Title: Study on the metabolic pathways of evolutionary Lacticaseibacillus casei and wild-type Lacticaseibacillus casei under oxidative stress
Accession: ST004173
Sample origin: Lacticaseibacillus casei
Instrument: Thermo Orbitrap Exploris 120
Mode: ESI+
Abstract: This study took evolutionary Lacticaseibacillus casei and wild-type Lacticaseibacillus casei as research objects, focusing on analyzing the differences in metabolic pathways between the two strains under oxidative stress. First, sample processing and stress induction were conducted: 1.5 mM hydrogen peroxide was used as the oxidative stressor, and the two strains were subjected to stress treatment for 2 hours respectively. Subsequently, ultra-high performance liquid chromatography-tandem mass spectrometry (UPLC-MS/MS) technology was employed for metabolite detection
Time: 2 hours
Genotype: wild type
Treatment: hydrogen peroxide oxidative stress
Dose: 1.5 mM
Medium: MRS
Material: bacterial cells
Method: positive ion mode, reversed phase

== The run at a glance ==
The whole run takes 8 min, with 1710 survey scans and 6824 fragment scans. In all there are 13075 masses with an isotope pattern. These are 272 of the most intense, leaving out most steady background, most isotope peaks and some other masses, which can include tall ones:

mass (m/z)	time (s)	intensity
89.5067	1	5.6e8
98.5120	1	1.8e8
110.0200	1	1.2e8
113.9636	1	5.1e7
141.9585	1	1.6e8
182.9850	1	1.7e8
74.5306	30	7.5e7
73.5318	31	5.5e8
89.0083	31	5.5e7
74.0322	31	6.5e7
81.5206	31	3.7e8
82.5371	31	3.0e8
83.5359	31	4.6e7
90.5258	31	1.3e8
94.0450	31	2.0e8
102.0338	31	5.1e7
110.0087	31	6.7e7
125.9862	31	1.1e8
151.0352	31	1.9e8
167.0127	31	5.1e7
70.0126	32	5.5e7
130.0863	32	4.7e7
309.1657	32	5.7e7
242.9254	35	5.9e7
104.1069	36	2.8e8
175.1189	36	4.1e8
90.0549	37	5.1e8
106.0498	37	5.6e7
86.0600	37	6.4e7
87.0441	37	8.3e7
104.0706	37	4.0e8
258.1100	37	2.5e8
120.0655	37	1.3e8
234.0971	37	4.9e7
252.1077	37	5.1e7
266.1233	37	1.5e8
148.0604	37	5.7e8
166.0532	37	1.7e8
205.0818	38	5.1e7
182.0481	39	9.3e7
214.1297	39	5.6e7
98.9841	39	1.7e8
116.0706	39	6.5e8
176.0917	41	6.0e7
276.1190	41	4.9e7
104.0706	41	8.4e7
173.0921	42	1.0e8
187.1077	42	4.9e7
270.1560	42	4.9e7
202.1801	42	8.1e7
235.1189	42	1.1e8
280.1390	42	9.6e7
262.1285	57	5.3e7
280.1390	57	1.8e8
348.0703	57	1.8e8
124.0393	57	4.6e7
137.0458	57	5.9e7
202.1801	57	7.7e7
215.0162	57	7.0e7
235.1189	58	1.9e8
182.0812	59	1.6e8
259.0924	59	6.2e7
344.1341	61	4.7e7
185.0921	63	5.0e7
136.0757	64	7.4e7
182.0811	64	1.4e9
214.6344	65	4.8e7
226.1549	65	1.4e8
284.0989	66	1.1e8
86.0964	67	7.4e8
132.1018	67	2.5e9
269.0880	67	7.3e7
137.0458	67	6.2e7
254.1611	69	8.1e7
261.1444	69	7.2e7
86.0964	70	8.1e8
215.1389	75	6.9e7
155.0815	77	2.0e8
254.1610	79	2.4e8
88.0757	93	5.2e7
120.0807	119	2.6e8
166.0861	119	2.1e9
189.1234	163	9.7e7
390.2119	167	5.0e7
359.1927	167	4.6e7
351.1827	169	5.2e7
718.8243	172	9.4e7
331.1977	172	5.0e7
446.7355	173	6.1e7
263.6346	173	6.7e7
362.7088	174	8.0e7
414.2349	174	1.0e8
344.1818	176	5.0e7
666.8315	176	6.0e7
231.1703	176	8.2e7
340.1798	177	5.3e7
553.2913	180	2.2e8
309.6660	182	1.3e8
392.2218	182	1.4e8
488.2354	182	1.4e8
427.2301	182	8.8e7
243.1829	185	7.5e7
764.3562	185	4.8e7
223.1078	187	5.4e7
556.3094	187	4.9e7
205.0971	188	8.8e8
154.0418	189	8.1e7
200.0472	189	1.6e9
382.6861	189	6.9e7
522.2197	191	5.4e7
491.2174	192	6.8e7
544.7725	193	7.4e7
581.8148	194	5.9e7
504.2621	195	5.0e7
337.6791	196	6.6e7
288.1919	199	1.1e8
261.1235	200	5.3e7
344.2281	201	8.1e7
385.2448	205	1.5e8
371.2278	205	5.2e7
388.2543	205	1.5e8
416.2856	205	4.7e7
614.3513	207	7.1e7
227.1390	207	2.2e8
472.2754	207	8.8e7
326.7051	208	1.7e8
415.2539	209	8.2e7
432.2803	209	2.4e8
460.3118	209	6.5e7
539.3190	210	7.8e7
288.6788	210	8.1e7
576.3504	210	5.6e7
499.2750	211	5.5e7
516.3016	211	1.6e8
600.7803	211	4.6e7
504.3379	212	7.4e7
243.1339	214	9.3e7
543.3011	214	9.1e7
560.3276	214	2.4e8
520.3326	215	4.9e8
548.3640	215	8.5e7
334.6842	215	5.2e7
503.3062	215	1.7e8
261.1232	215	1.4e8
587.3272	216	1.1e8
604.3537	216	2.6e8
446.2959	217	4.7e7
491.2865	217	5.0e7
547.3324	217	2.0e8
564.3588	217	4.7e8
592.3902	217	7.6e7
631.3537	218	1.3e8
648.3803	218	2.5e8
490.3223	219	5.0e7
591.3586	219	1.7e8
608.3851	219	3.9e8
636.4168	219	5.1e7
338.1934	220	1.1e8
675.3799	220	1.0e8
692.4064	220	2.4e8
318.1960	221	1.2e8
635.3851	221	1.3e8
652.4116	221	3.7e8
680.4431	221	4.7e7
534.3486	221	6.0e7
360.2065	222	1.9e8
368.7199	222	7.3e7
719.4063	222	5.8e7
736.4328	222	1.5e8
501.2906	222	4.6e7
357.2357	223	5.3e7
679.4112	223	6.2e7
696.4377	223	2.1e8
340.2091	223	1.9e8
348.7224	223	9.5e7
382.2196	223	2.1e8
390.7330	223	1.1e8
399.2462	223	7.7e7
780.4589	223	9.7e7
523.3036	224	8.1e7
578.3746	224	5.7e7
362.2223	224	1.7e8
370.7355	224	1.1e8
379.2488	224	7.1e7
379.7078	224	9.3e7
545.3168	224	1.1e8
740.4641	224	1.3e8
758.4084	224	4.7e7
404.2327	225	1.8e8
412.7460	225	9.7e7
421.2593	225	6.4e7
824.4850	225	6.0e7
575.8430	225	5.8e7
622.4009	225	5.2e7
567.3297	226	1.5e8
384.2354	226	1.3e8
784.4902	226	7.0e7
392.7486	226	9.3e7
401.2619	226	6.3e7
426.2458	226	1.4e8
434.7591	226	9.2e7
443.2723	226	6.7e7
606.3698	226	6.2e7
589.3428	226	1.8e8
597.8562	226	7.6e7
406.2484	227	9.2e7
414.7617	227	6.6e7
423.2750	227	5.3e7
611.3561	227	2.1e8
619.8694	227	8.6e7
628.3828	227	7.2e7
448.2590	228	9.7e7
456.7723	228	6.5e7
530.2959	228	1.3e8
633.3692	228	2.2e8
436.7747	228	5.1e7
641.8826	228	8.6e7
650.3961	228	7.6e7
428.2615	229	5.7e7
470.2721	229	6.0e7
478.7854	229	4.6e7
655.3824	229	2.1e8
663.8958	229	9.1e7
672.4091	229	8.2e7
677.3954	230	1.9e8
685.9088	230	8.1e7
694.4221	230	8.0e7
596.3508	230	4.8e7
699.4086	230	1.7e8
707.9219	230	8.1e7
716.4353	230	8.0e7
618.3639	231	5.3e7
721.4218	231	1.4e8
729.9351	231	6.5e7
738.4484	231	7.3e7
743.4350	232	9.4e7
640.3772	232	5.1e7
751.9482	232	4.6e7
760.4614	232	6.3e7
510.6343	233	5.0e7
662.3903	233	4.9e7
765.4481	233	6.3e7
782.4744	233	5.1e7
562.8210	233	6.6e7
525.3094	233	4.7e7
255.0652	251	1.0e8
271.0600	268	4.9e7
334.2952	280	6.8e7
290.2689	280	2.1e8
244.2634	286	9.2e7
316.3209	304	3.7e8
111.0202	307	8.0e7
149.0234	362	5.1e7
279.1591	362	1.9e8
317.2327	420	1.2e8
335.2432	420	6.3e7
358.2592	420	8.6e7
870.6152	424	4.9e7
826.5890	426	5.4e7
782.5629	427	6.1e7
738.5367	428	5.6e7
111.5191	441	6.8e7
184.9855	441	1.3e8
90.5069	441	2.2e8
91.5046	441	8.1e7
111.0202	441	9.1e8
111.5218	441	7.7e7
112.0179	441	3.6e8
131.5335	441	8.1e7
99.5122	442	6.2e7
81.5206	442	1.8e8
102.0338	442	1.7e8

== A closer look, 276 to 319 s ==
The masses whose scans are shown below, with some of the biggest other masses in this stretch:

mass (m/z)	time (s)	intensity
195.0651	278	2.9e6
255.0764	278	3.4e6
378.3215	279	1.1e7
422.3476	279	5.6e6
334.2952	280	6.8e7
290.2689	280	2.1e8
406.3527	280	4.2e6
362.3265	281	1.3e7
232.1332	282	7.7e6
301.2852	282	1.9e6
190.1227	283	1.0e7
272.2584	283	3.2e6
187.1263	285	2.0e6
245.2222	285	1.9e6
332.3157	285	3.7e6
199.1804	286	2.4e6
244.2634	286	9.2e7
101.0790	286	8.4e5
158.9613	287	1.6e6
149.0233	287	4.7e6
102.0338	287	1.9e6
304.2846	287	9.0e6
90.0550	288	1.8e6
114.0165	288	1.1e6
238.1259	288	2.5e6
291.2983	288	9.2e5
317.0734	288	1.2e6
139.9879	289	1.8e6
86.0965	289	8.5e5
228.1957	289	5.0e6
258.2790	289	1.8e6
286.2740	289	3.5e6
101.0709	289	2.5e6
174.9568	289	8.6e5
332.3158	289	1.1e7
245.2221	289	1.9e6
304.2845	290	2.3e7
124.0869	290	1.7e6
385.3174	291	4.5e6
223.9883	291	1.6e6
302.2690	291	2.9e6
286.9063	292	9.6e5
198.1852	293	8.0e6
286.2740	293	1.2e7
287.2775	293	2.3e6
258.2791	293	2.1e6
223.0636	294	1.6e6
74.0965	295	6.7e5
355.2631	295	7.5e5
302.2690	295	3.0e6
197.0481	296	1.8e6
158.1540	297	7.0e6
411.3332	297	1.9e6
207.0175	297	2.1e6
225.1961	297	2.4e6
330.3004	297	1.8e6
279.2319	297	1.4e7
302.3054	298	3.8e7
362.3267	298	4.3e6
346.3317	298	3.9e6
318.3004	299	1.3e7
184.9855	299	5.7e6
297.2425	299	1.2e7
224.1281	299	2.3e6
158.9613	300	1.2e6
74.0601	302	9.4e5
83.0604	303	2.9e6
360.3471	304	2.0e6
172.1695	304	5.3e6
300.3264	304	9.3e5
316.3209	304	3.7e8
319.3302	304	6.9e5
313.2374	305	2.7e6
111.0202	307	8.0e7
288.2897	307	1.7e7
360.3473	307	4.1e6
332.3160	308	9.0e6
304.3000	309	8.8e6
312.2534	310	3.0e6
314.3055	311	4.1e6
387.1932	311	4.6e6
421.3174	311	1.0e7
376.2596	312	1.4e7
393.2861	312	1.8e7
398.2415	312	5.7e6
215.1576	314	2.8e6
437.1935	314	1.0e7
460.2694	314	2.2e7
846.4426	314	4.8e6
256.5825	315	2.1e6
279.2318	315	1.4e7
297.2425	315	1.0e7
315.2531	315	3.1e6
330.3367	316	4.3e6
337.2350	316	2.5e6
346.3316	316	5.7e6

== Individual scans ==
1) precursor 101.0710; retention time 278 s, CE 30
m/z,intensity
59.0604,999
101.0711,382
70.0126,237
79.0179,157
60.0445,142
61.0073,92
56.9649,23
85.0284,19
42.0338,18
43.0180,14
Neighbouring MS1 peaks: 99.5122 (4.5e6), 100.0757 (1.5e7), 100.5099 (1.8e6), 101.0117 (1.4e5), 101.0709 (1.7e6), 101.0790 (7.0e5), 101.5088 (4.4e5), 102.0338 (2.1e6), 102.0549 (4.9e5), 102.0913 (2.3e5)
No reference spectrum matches. Candidate ion formulas, none certain: C4H9N2O+ 0.22. Mass differences fit C2H2O to 59.0604. Fragments with one fitting formula: 60.0445 C2H6NO+, 59.0604 C2H7N2+. The spectrum may be mixed.

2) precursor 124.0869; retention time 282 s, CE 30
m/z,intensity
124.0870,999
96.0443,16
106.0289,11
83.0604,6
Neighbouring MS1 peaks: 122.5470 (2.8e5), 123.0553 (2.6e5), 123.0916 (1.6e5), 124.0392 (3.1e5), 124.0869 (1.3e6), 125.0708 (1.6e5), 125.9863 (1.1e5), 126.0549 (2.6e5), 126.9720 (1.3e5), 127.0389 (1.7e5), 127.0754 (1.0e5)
Ion formula probably C6H10N3+. This scan alone may not settle the call.

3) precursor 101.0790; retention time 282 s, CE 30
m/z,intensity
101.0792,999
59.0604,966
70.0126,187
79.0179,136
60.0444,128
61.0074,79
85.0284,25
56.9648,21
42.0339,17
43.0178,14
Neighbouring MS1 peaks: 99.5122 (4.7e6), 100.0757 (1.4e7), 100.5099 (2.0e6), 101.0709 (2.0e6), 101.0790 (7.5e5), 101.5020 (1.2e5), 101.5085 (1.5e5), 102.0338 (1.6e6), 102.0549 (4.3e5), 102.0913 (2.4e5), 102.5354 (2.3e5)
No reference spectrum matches. Formula: undetermined. The spectrum may be mixed.

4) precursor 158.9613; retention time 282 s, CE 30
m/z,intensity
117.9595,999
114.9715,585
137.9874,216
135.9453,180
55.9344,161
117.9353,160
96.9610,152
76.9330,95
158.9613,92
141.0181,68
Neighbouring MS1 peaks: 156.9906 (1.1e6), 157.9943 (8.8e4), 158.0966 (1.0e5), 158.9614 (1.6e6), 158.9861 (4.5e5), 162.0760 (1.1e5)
Likely salt cluster ion.

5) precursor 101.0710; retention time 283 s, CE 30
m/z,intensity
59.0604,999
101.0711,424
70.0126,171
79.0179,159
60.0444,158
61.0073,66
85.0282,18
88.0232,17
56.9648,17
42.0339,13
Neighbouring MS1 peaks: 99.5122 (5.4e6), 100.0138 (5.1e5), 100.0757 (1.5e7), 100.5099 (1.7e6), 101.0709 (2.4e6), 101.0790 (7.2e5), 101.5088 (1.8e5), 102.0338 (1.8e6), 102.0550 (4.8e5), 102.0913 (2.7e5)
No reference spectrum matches. Candidate ion formulas, none certain: C4H9N2O+ 0.76. If right, neutral C4H8N2O, [M+H]+. Under C4H9N2O+: assigned product ions: 60.0444 C2H6NO+, 59.0604 C2H7N2+. Mass differences fit C2H2O to 59.0604. The spectrum may be mixed.

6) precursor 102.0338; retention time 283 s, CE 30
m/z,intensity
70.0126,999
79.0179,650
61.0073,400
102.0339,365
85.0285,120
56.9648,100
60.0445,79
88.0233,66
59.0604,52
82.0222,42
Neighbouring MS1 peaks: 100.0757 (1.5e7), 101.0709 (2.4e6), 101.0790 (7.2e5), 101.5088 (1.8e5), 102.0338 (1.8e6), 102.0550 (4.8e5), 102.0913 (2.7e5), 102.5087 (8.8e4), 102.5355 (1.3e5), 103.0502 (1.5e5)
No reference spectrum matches. Formula: undetermined.

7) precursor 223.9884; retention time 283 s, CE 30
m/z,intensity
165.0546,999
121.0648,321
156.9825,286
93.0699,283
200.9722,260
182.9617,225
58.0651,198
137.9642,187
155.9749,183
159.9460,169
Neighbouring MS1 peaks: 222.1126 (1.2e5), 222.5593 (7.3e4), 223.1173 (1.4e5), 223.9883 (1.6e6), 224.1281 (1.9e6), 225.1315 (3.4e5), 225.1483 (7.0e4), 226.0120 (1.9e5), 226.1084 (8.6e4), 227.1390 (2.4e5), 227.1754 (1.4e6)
Reads as iron adduct ion (FeC7H8N2O3+). This scan alone may not settle the call. The spectrum may be mixed.

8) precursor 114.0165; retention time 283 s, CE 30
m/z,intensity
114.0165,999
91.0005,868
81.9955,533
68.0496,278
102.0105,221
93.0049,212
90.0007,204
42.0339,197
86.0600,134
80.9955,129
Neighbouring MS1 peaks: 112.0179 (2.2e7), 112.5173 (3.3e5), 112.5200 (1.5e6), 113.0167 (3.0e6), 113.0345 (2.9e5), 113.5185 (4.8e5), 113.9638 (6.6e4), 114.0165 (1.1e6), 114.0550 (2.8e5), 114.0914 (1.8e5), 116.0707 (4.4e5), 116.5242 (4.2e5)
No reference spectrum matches. Formula: undetermined. Fragments with one fitting formula: 42.0339 C2H4N+.

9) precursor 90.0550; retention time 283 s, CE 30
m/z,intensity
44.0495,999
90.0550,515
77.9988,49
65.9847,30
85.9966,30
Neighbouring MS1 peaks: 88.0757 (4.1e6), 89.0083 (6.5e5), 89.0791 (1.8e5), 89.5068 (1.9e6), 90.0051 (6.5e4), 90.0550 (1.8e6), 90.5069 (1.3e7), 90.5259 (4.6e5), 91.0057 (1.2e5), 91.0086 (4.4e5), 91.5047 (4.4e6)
Likely formula C3H7NO2 ([M+H]+, ion C3H8NO2+). The spectrum may be mixed.
Chance of each structure for C3H7NO2 [M+H]+: Alanine, CC(N)C(=O)O 27%; Sarcosine, CNCC(=O)O 3%; beta-Alanine, NCCC(=O)O 3%; none of these 67%
Annotated peaks: 44.0495 = C2H6N+ loss of CH2O2; 90.0550 = C3H8NO2+ precursor

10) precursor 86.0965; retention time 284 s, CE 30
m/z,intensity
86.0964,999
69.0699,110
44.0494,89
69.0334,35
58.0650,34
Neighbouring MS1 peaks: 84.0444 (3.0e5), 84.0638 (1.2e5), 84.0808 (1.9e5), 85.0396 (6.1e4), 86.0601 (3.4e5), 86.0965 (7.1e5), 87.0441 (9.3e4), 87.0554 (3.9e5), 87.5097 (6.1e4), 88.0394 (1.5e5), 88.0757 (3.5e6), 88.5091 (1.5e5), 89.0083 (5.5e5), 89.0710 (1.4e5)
Likely formula C5H11N ([M+H]+, ion C5H12N+).
Annotated peaks: 44.0494 = C2H6N+ loss of C3H6; 58.0650 = C3H8N+ loss of C2H4; 69.0699 = C5H9+ loss of NH3; 86.0964 = C5H12N+ precursor

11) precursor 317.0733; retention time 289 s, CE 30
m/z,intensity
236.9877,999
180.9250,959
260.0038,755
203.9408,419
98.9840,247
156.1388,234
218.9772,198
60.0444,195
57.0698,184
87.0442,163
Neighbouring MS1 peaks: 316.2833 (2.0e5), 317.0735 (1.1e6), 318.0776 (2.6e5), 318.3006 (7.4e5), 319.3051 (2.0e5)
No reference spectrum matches. Formula: undetermined. Fragments with one fitting formula: 87.0442 C4H7O2+, 60.0444 C2H6NO+, 57.0698 C4H9+.

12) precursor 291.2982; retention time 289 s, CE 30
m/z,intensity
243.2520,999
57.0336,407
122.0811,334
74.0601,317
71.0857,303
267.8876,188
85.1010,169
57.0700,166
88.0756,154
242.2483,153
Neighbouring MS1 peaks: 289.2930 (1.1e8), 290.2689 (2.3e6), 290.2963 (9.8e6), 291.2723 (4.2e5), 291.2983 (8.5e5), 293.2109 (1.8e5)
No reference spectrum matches. Formula: undetermined. Fragments with one fitting formula: 88.0756 C4H10NO+, 85.1010 C6H13+, 74.0601 C3H8NO+, 71.0857 C5H11+, 57.0700 C4H9+, 57.0336 C3H5O+.

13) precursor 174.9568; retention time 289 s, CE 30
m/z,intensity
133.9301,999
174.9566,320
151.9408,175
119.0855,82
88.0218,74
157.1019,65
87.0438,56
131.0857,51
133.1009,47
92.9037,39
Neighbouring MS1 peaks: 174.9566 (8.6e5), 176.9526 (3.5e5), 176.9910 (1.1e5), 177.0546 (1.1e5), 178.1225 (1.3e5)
Likely inorganic or metal-containing ion.

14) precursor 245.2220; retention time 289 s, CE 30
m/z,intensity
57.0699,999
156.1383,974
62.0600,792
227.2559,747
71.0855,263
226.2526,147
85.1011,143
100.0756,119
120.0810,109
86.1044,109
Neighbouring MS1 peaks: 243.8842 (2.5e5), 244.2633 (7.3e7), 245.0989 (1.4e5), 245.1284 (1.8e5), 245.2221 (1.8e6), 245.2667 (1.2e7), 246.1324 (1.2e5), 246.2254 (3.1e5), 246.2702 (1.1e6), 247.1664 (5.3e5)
Ion formula probably C13H29N2O2+. This scan alone may not settle the call. The spectrum may be mixed.
Chance of each structure for C13H28N2O2 [M+H]+: 2-amino-N-hexyl-N-(2-hydroxyethyl)-3-methylbutanamide, CCCCCCN(CCO)C(=O)C(N)C(C)C 10%; none of these 90%
Annotated peaks: 57.0699 = C4H9+; 62.0600 = C2H8NO+; 71.0855 = C5H11+; 85.1011 = C6H13+; 100.0756 = C5H10NO+; 120.0810 = C8H10N+; 156.1383 = C9H18NO+ loss of C4H11NO

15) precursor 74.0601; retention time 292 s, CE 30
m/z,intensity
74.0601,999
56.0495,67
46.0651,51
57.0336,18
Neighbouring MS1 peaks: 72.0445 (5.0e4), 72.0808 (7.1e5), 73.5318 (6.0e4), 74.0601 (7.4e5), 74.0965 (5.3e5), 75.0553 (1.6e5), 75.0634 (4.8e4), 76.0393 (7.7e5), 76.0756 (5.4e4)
Likely formula C3H7NO ([M+H]+, ion C3H8NO+).
Chance of each structure for C3H7NO [M+H]+: Aminoacetone, CC(=O)CN 24%; Propanamide, CCC(N)=O 9%; 2-aminoprop-2-en-1-ol, C=C(N)CO 3%; none of these 64%
Annotated peaks: 46.0651 = C2H8N+ loss of CO; 56.0495 = C3H6N+ loss of H2O; 57.0336 = C3H5O+ loss of NH3; 74.0601 = C3H8NO+ precursor

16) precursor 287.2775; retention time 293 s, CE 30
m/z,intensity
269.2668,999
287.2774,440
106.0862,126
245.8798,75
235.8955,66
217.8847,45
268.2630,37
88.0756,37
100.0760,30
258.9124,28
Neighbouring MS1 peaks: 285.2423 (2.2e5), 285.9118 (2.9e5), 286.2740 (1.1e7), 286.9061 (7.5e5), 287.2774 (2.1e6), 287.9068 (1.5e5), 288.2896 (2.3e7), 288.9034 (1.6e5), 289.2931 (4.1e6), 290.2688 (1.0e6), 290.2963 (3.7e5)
Composition C17H36NO2+; not identified further. What was isolated is the M+1 isotope of that ion.

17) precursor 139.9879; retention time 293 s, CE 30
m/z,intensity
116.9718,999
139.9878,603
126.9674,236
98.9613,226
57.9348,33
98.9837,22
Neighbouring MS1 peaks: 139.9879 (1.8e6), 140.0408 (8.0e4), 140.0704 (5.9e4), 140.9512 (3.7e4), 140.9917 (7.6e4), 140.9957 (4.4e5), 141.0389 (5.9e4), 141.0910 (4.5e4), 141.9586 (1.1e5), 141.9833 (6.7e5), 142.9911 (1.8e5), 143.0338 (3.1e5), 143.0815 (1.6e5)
Likely inorganic or metal-containing ion.

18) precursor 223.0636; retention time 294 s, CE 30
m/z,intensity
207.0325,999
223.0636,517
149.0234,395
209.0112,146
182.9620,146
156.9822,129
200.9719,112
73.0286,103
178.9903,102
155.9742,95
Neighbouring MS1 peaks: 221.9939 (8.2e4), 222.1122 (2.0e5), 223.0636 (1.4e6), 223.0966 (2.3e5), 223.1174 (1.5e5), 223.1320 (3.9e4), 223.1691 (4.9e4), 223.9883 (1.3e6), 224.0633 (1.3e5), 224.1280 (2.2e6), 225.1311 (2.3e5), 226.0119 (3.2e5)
Likely siloxane background ion.

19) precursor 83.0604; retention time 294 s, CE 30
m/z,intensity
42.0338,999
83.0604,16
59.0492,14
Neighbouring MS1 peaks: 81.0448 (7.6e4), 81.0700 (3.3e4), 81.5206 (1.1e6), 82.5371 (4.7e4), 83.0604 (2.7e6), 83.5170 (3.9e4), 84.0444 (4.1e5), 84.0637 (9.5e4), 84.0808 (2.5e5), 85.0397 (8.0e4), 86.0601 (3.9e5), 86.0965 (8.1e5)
Composition C4H7N2+; not identified further. May be an in-source fragment.
Annotated peaks: 42.0338 = C2H4N+ loss of C2H3N; 83.0604 = C4H7N2+ precursor

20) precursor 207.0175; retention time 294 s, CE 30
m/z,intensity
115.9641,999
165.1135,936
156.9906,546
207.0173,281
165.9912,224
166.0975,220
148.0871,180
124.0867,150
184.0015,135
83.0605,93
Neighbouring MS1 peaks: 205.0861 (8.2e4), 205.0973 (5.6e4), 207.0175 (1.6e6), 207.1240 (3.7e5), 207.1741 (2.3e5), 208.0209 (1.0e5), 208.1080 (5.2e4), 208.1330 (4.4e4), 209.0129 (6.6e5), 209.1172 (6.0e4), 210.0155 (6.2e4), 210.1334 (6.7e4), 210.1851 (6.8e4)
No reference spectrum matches. Formula: undetermined. Fragments with one fitting formula: 83.0605 C4H7N2+.

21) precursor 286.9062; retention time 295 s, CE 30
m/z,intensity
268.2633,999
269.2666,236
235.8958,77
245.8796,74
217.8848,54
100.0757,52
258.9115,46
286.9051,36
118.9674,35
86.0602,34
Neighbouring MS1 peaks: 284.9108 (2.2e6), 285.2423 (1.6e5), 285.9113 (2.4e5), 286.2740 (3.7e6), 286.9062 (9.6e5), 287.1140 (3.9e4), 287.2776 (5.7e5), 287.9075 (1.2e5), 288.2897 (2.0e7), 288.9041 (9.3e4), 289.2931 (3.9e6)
Likely inorganic or metal-containing ion. This scan alone may not settle the call. The spectrum may be mixed.

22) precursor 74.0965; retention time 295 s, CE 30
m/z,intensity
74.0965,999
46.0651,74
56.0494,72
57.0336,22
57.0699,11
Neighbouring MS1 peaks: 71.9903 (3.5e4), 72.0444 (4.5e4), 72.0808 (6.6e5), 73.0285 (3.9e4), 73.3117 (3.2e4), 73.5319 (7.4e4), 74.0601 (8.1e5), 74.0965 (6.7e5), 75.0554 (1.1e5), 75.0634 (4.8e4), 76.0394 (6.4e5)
Composition C4H12N+; not identified further. The spectrum may be mixed.

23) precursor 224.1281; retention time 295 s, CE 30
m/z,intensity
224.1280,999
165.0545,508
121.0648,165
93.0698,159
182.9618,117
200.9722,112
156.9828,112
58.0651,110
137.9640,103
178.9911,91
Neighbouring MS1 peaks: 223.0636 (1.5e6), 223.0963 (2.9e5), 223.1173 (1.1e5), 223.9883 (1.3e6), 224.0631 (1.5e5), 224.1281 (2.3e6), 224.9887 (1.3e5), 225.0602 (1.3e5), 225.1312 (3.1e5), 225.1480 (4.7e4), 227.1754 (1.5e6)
Composition C12H18NO3+; not identified further. This scan alone may not settle the call.
Annotated peaks: 58.0651 = C3H8N+; 93.0698 = C7H9+; 121.0648 = C8H9O+; 165.0545 = C9H9O3+ loss of C3H9N; 224.1280 = C12H18NO3+ precursor

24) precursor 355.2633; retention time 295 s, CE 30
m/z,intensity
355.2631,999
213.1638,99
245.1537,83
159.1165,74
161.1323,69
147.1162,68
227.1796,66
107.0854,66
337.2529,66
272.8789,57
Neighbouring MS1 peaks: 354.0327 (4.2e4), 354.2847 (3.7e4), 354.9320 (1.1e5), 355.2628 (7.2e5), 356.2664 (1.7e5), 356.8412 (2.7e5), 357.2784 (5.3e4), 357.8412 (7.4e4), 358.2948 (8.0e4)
Likely formula C24H38O4 ([M+H-2H2O]+, ion C24H35O2+). Class: Steroids and steroid derivatives.
Chance of each structure for C24H38O4 [M+H-2H2O]+: Apocholic acid, CC(CCC(=O)O)C1CCC2=C3CCC4CC(O)CCC4(C)C3CC(O)C21C 14%; CC(CCC(=O)O)C1CCC2C3C(O)CC4CCC=CC4(C)C3CC(O)C12C 8%; none of these 78%
Annotated peaks: 107.0854 = C8H11+; 147.1162 = C11H15+; 159.1165 = C12H15+; 161.1323 = C12H17+; 213.1638 = C16H21+; 227.1796 = C17H23+; 245.1537 = C16H21O2+; 337.2529 = C24H33O+ loss of H2O; 355.2631 = C24H35O2+ precursor

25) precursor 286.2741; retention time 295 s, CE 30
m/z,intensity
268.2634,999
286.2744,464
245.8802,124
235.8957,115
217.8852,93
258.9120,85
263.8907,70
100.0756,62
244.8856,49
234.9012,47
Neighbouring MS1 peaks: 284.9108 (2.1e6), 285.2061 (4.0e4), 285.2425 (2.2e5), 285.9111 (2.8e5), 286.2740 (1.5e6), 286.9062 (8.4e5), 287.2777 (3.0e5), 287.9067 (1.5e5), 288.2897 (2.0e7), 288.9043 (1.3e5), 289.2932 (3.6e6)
Likely formula C17H35NO2 ([M+H]+, ion C17H36NO2+).
Annotated peaks: 100.0756 = C5H10NO+; 268.2634 = C17H34NO+ loss of H2O; 286.2744 = C17H36NO2+ precursor

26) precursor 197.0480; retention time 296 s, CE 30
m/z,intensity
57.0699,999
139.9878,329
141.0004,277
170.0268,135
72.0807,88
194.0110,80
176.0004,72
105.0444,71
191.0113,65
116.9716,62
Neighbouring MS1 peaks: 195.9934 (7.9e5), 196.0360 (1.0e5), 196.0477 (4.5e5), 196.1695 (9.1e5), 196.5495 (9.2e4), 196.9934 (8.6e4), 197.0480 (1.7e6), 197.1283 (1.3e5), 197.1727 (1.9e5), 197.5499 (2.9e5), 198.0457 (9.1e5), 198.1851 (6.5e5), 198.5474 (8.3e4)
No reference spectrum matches. Formula: undetermined. Fragments with one fitting formula: 105.0444 C6H5N2+, 57.0699 C4H9+.

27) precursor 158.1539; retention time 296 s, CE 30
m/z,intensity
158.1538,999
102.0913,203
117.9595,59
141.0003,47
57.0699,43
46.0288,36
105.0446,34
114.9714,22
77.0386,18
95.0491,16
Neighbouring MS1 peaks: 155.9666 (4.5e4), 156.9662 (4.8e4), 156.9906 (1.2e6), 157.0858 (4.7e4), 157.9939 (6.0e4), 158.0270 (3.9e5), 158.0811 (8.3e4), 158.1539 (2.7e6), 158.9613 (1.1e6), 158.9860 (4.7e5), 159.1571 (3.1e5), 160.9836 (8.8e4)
Ion formula probably C9H20NO+.
Annotated peaks: 46.0288 = CH4NO+; 57.0699 = C4H9+; 102.0913 = C5H12NO+ loss of C4H8; 158.1538 = C9H20NO+ precursor

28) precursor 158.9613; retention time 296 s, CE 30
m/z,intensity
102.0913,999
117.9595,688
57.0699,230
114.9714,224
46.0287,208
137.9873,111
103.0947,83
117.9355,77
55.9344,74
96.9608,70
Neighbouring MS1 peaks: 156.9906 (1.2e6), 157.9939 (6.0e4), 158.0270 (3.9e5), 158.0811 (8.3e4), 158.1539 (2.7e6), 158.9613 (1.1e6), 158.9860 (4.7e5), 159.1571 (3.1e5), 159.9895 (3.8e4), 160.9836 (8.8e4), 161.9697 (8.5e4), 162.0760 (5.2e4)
Likely salt cluster ion. This scan alone may not settle the call.

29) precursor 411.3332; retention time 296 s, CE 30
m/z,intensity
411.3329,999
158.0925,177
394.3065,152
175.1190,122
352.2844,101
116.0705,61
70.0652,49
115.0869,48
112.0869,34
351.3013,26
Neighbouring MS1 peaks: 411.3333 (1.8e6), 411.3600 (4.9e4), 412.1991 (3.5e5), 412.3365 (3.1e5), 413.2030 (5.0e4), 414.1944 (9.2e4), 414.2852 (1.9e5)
A weak lead: FA 16:1 amide of arginine, C22H42N4O3, [M+H]+.
Annotated peaks: 70.0652 = C4H8N+; 112.0869 = C5H10N3+; 115.0869 = C5H11N2O+; 116.0705 = C5H10NO2+; 158.0925 = C6H12N3O2+; 175.1190 = C6H15N4O2+; 351.3013 = C21H39N2O2+ loss of CH4N2O; 352.2844 = C21H38NO3+ loss of CH5N3; 394.3065 = C22H40N3O3+ loss of NH3; 411.3329 = C22H43N4O3+ precursor

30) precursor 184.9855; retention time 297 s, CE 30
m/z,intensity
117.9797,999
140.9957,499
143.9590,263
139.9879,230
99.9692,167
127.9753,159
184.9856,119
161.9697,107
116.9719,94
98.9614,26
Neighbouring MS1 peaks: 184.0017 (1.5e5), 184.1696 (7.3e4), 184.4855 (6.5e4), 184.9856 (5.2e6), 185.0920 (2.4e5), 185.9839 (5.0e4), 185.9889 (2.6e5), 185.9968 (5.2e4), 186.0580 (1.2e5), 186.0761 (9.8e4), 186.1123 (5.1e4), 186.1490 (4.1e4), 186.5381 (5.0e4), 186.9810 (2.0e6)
Likely inorganic or metal-containing ion.

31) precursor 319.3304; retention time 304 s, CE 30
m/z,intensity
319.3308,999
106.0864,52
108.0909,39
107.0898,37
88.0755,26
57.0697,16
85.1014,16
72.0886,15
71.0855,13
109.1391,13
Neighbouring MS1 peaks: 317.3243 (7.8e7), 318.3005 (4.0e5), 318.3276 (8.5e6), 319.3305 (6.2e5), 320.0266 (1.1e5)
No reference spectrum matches. Formula: undetermined. Fragments with one fitting formula: 106.0864 C4H12NO2+, 88.0755 C4H10NO+, 85.1014 C6H13+, 71.0855 C5H11+, 57.0697 C4H9+.

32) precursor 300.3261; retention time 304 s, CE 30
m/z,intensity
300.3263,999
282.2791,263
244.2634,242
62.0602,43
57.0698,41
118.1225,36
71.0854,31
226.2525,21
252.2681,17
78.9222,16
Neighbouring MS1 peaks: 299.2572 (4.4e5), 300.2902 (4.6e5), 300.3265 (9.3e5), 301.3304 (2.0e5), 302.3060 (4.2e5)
Likely formula C19H41NO ([M+H]+, ion C19H42NO+).
Annotated peaks: 57.0698 = C4H9+; 62.0602 = C2H8NO+; 71.0854 = C5H11+; 118.1225 = C6H16NO+; 226.2525 = C15H32N+ loss of C4H10O; 244.2634 = C15H34NO+ loss of C4H8; 252.2681 = C17H34N+; 300.3263 = C19H42NO+ precursor

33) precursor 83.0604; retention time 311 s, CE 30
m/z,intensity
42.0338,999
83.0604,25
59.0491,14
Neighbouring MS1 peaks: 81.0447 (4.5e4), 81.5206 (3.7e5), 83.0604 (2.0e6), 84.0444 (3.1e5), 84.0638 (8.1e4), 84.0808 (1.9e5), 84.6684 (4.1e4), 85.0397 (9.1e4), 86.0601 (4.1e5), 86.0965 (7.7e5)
Composition C4H7N2+; not identified further.
Annotated peaks: 42.0338 = C2H4N+ loss of C2H3N; 83.0604 = C4H7N2+ precursor

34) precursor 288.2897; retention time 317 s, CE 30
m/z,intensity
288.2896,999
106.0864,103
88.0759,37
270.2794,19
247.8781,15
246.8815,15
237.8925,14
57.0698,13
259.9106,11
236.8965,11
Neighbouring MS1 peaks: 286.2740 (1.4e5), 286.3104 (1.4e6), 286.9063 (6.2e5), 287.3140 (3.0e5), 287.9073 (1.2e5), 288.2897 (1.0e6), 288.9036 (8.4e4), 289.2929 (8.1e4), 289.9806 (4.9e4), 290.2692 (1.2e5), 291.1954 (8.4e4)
Composition C17H38NO2+; not identified further.
Annotated peaks: 57.0698 = C4H9+; 270.2794 = C17H36NO+ loss of H2O; 288.2896 = C17H38NO2+ precursor

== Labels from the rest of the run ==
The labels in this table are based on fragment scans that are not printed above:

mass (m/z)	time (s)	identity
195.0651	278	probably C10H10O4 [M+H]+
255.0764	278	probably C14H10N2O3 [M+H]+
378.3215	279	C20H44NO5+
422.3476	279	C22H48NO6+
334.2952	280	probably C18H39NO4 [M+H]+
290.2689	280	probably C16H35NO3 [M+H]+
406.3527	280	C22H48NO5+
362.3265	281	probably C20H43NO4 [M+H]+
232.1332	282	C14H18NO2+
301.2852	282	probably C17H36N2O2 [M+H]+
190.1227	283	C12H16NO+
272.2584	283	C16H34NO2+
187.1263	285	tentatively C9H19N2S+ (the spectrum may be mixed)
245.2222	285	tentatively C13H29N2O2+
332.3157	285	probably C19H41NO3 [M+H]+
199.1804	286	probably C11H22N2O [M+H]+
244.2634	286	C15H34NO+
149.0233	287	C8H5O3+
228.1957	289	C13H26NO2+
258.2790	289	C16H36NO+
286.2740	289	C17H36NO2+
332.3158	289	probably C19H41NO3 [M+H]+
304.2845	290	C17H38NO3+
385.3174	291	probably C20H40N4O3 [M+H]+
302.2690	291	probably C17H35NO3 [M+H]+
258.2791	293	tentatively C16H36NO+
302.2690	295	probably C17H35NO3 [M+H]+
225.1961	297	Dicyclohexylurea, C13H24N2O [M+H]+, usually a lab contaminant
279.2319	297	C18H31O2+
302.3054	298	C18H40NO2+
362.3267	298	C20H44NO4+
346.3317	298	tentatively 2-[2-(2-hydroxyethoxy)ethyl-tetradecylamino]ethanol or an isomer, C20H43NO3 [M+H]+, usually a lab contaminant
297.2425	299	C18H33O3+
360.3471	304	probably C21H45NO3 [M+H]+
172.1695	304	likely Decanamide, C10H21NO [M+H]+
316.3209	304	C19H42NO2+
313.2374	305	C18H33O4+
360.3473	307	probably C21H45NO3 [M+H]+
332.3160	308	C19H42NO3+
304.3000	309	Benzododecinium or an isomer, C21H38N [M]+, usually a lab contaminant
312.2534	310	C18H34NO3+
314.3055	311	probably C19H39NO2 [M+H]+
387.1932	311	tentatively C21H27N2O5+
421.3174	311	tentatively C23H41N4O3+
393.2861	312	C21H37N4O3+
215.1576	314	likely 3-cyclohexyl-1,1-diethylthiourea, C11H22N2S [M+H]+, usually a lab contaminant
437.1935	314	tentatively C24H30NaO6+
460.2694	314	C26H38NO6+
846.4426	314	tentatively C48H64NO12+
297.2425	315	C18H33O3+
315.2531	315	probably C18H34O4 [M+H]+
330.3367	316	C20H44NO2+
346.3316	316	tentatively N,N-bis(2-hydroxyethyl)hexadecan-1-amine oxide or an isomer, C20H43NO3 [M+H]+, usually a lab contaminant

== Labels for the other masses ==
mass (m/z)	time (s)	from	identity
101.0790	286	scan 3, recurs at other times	unlabelled (perhaps background, or a peak's tail)
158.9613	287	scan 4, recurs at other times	probably a salt cluster ion (perhaps background, or a peak's tail)
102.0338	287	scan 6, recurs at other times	unlabelled (perhaps background, or a peak's tail)
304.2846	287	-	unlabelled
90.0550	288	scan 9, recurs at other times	probably C3H7NO2 [M+H]+ (the spectrum may be mixed) (perhaps background, or a peak's tail)
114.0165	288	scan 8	unlabelled
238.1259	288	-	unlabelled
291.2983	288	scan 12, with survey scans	probably an isotope peak of 288.2894
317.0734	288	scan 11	unlabelled
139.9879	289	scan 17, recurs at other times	probably an inorganic or metal-containing ion (perhaps background, or a peak's tail)
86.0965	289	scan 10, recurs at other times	probably C5H11N [M+H]+ (perhaps background, or a peak's tail)
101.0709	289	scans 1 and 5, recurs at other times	unlabelled (perhaps background, or a peak's tail)
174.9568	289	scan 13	probably an inorganic or metal-containing ion
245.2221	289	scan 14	tentatively C13H29N2O2+ (the spectrum may be mixed)
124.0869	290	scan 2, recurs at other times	tentatively C6H10N3+ (perhaps background, or a peak's tail)
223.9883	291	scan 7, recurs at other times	probably an iron adduct ion (perhaps background, or a peak's tail)
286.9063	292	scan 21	probably an inorganic or metal-containing ion
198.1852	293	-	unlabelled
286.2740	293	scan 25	probably C17H35NO2 [M+H]+
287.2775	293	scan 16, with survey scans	probably an isotope peak of 286.2740
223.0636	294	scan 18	probably a siloxane background ion
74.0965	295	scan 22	probably C4H12N+ (the spectrum may be mixed)
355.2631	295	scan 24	probably C24H38O4 [M+H-2H2O]+
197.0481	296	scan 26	unlabelled
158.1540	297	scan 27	tentatively C9H20NO+
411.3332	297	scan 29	tentatively FA 16:1 amide of arginine, C22H42N4O3 [M+H]+
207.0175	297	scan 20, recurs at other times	unlabelled (perhaps background, or a peak's tail)
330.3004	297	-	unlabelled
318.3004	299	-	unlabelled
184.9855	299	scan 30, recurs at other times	probably an inorganic or metal-containing ion (perhaps background, or a peak's tail)
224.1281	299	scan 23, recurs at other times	probably C12H18NO3+ (perhaps background, or a peak's tail)
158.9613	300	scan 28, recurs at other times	probably a salt cluster ion (perhaps background, or a peak's tail)
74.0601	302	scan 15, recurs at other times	probably C3H7NO [M+H]+ (perhaps background, or a peak's tail)
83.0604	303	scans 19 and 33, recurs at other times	C4H7N2+ (perhaps background, or a peak's tail)
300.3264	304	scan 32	probably C19H41NO [M+H]+
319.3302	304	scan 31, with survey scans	probably an isotope peak of 316.3209
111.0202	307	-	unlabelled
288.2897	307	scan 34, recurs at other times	C17H38NO2+ (perhaps background, or a peak's tail)
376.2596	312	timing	probably [M+H]+ of the molecule that gives 393.2861 (C21H33N3O3)
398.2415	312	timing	probably [M+Na]+ of the molecule that gives 393.2861 (C21H33N3O3)
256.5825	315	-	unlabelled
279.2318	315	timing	probably [M+H-2H2O]+ of the molecule that gives 315.2531 (C18H34O4)
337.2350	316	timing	probably [M+Na]+ of the molecule that gives 315.2531 (C18H34O4)

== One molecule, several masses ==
- At 312 s, 3 masses probably come from one molecule, C21H33N3O3: 393.2861 [M+NH4]+, 376.2596 [M+H]+ and 398.2415 [M+Na]+.
- At 315 s, 3 masses probably come from one molecule, C18H34O4: 315.2531 [M+H]+, 337.2350 [M+Na]+ and 279.2318 [M+H-2H2O]+.